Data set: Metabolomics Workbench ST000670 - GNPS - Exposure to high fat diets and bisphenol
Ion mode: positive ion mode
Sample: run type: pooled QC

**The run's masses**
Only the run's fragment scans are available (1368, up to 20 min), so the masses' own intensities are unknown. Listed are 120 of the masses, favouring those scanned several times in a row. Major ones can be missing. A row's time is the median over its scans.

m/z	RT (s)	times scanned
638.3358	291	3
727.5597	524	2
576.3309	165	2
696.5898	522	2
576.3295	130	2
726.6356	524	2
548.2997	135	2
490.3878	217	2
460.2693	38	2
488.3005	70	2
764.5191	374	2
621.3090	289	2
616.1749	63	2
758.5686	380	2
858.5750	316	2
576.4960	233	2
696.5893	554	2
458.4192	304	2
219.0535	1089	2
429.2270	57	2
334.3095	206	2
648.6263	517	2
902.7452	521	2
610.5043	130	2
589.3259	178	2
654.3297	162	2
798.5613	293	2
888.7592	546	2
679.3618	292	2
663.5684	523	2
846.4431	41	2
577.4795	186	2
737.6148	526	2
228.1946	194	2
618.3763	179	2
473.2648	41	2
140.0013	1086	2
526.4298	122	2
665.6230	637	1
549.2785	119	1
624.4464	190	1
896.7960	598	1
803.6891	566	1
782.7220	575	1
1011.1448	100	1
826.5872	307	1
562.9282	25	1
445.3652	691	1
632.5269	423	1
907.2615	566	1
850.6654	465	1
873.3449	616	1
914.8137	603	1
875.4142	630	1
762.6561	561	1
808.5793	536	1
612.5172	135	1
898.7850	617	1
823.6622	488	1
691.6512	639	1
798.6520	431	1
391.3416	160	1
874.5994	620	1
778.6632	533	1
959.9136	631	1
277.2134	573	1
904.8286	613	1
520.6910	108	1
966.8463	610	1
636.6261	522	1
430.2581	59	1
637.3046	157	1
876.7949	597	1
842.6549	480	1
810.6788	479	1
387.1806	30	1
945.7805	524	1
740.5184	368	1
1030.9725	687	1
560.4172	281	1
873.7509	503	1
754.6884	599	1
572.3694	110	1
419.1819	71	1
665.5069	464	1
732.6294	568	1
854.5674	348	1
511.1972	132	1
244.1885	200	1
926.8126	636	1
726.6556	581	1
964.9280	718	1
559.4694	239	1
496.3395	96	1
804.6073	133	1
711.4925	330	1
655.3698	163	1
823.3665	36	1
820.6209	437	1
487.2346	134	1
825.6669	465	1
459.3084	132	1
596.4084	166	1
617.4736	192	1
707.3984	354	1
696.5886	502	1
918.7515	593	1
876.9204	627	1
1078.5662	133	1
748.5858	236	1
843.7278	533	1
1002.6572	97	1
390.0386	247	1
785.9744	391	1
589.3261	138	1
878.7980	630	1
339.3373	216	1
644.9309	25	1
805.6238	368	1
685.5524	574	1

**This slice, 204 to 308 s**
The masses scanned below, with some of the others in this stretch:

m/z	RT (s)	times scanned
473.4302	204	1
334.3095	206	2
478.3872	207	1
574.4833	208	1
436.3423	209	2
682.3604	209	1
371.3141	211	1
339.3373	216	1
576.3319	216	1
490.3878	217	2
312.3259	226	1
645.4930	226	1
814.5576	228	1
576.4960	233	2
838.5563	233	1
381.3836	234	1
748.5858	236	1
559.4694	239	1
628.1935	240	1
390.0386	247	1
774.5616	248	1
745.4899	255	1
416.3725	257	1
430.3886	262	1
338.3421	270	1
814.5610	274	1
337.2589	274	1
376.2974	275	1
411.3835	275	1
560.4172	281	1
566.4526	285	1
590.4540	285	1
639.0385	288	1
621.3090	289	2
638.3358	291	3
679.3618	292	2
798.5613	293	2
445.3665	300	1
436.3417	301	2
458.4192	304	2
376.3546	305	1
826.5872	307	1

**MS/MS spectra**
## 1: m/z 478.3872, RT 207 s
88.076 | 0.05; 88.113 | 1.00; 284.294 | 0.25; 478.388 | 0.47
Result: Ion formula probably C29H52NO4+.
Peaks:
  478.388 C29H52NO4+ precursor
  284.294 C18H38NO+ (C11H14O3 lost)
  88.113 C5H14N+
  88.076 C4H10NO+

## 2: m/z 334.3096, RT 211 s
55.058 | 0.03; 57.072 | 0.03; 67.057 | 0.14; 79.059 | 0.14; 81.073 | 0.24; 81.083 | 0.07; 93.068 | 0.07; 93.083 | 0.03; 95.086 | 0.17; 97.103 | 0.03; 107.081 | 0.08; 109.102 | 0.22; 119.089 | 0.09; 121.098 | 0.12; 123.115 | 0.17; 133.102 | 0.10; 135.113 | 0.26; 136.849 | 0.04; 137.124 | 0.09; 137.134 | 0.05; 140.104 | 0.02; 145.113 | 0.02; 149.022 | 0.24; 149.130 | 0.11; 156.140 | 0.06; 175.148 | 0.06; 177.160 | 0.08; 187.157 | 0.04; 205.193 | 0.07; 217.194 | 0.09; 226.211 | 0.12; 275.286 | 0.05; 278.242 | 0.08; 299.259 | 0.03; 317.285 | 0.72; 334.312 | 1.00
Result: Composition C22H40NO+; not identified further.

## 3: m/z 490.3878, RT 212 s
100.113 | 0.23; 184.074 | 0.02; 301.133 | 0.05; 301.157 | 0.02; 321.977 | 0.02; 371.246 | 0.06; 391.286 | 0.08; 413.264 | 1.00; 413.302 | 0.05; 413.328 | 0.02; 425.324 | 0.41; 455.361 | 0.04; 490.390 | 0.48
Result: Composition C30H52NO4+; not identified further. This scan alone may not settle the call. Some main peaks are unassigned, so the spectrum may be mixed.

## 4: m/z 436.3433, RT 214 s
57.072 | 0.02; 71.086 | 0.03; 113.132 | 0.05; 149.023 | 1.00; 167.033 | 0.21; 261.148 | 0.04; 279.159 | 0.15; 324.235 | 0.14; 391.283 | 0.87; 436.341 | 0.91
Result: Ion C26H46NO4+, likely [M+NH4]+ of C26H42O4; structure open. Class: Benzene and substituted derivatives.
Peaks:
  436.341 C26H46NO4+ precursor
  391.283 C24H39O4+ (C2H7N lost)
  279.159 C16H23O4+ (C10H23N lost)
  167.033 C8H7O4+
  149.023 C8H5O3+
  113.132 C8H17+

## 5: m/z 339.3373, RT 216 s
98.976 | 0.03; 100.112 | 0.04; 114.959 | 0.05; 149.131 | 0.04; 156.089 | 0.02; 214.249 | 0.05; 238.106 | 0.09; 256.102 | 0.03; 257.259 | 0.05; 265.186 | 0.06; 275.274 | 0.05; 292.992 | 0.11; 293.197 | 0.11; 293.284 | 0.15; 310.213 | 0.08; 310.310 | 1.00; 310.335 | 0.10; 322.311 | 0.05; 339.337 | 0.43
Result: Tentative formulas, best first: C21H43N2O+, score 0.78. If right, neutral C21H42N2O, [M+H]+. Assuming C21H43N2O+: fragments: 322.311 C21H40NO+, 310.310 C20H40NO+, 293.284 C20H37O+, 275.274 C20H35+, 257.259 C15H33N2O+.

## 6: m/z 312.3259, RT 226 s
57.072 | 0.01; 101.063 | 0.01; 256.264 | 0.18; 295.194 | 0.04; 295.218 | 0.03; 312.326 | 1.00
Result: Ion C20H42NO+, likely [M+H]+ of C20H41NO; structure open.
Peaks:
  312.326 C20H42NO+ precursor
  256.264 C16H34NO+ (C4H8 lost)

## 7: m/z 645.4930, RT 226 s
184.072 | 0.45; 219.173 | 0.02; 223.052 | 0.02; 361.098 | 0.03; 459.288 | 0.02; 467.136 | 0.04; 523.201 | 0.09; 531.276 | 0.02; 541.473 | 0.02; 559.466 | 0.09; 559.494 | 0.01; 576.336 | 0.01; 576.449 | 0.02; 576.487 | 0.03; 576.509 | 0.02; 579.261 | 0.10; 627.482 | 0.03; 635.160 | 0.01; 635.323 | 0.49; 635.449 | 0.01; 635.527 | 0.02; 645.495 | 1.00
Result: SM 30:2;O2, C35H69N2O6P, [M+H]+; sphingomyelin by its class-specific fragments.

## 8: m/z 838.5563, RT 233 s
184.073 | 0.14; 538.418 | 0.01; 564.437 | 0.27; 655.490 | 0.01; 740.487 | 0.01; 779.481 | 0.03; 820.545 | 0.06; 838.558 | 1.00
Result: Ion C46H81NO10P+, likely [M+H]+ of C46H80NO10P; structure open.
Peaks:
  838.558 C46H81NO10P+ precursor
  820.545 C46H79NO9P+ (H2O lost)
  564.437 C30H63NO6P+
  184.073 C5H15NO4P+

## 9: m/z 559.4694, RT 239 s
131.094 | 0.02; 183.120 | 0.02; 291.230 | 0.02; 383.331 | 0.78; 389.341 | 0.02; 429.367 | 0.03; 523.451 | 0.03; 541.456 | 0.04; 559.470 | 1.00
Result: Composition C36H63O4+; not identified further. This ion alone may not settle the call.
Peaks:
  559.470 C36H63O4+ precursor
  523.451 C36H59O2+ (2 H2O lost)
  383.331 C27H43O+ (C9H20O3 lost)

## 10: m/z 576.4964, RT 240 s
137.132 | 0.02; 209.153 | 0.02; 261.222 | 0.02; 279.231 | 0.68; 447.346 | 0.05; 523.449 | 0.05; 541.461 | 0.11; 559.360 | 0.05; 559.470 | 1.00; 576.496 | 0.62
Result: Composition C36H66NO4+; not identified further.
Peaks:
  576.496 C36H66NO4+ precursor
  559.470 C36H63O4+ (NH3 lost)
  541.461 C36H61O3+ (H2O + NH3 lost)
  523.449 C36H59O2+ (2 H2O + NH3 lost)
  447.346 C28H47O4+ (C8H19N lost)
  279.231 C18H31O2+

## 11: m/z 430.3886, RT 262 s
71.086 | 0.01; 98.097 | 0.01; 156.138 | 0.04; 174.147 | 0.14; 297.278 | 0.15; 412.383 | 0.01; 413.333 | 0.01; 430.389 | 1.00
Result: Ion C25H52NO4+, likely [M+H]+ of C25H51NO4; structure open. Class: Fatty Acyls.
Peaks:
  430.389 C25H52NO4+ precursor
  297.278 C19H37O2+ (C6H15NO2 lost)
  156.138 C9H18NO+
  98.097 C6H12N+
Candidates for C25H51NO4 [M+H]+, with the chance of each:
  0.17 CCCCCCCCCCCCCCCC(=O)OC(C)CN(CC(C)O)CC(C)O (in silico)
  0.83 other

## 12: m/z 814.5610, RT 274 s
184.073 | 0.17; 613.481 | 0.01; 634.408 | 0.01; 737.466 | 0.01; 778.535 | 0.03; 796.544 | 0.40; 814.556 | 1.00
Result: Ion formula probably C44H81NO10P+.

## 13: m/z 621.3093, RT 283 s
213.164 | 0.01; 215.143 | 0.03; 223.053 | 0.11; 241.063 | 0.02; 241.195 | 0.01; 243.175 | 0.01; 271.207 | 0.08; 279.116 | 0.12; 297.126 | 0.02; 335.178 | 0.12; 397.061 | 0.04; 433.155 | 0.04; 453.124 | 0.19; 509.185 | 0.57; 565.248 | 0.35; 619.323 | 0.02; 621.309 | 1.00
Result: Ion C33H51O7P2+, likely [M+H]+ of C33H50O7P2; structure open.
Peaks:
  621.309 C33H51O7P2+ precursor
  565.248 C29H43O7P2+ (C4H8 lost)
  509.185 C25H35O7P2+ (C8H16 lost)
  453.124 C21H27O7P2+ (C12H24 lost)
  433.155 C19H31O7P2+ (C14H20 lost)
  397.061 C17H19O7P2+
  271.207 C19H27O+
  223.053 C11H12O3P+
  215.143 C15H19O+

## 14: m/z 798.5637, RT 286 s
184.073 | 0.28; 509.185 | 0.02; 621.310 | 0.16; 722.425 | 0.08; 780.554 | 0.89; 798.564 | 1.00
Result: Ion C44H81NO9P+, likely [M+H]+ of C44H80NO9P; structure open.
Peaks:
  798.564 C44H81NO9P+ precursor
  780.554 C44H79NO8P+ (H2O lost)
  184.073 C5H15NO4P+

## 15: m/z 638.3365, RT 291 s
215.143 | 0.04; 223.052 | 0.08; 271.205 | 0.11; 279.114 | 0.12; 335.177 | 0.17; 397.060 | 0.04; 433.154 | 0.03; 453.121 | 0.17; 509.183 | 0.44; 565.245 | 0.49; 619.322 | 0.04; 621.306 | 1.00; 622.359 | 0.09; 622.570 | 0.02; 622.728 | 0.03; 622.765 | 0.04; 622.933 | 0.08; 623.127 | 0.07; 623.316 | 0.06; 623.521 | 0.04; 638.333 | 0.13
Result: Elutes with scan 13, and the two masses fit one molecule, C33H50O7P2, as [M+H]+ there and [M+NH4]+ here. That would make the ion C33H54NO7P2+.

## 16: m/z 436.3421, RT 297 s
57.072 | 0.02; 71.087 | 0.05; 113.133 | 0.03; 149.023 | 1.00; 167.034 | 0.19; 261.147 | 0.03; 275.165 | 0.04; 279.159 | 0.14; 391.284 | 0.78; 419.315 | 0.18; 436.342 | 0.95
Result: Ion C26H46NO4+, likely [M+NH4]+ of C26H42O4; structure open.
Peaks:
  436.342 C26H46NO4+ precursor
  419.315 C26H43O4+ (NH3 lost)
  391.284 C24H39O4+ (C2H7N lost)
  279.159 C16H23O4+ (C10H23N lost)
  167.034 C8H7O4+
  149.023 C8H5O3+

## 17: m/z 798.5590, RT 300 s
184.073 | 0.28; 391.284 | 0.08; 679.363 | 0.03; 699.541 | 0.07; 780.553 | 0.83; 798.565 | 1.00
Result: Ion C44H81NO9P+, likely [M+H]+ of C44H80NO9P; structure open. Class: Glycerophospholipids.
Peaks:
  798.565 C44H81NO9P+ precursor
  780.553 C44H79NO8P+ (H2O lost)
  391.284 C24H39O4+
  184.073 C5H15NO4P+

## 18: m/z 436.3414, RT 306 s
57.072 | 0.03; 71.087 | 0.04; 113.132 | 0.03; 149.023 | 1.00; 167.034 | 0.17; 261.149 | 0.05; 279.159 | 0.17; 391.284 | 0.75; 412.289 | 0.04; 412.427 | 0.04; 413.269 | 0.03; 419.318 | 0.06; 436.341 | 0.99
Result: Ion C26H46NO4+, likely [M+NH4]+ of C26H42O4; structure open.
Peaks:
  436.341 C26H46NO4+ precursor
  419.318 C26H43O4+ (NH3 lost)
  391.284 C24H39O4+ (C2H7N lost)
  279.159 C16H23O4+ (C10H23N lost)
  167.034 C8H7O4+
  149.023 C8H5O3+

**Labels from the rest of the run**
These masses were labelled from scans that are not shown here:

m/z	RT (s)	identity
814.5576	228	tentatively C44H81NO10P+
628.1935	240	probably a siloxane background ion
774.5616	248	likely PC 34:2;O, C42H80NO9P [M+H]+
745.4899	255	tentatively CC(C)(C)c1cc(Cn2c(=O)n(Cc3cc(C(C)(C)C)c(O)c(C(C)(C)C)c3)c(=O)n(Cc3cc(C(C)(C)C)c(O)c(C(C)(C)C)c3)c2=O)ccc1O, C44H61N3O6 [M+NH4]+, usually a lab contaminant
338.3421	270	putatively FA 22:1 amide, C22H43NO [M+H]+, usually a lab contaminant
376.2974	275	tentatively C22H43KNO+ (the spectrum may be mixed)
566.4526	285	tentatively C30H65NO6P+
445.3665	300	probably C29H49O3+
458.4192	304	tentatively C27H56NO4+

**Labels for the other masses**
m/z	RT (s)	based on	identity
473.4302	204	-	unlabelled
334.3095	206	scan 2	probably C22H40NO+
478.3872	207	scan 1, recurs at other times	tentatively C29H52NO4+ (perhaps background, or a peak's tail)
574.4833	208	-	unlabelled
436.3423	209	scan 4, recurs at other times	probably C26H42O4 [M+NH4]+ (perhaps background, or a peak's tail)
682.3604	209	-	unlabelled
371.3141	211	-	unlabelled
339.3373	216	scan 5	unlabelled
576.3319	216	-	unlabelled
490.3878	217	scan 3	probably C30H52NO4+ (the spectrum may be mixed)
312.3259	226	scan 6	probably C20H41NO [M+H]+
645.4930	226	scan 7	SM 30:2;O2, C35H69N2O6P [M+H]+
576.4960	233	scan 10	C36H66NO4+
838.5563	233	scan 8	probably C46H80NO10P [M+H]+
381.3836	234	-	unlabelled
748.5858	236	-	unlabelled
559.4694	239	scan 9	probably C36H63O4+
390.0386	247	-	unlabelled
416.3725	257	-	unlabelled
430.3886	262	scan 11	probably C25H51NO4 [M+H]+
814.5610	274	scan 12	tentatively C44H81NO10P+
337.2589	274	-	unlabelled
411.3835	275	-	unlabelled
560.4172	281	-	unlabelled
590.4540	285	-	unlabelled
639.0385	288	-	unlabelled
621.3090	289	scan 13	probably C33H50O7P2 [M+H]+
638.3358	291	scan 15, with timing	probably [M+NH4]+ of the molecule that gives 621.3090 (C33H50O7P2)
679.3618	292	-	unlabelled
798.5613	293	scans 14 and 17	probably C44H80NO9P [M+H]+
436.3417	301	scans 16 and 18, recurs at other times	probably C26H42O4 [M+NH4]+ (perhaps background, or a peak's tail)
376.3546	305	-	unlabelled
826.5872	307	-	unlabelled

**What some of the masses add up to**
- At 289 s, 2 masses probably come from one molecule, C33H50O7P2: 621.3090 [M+H]+ and 638.3358 [M+NH4]+.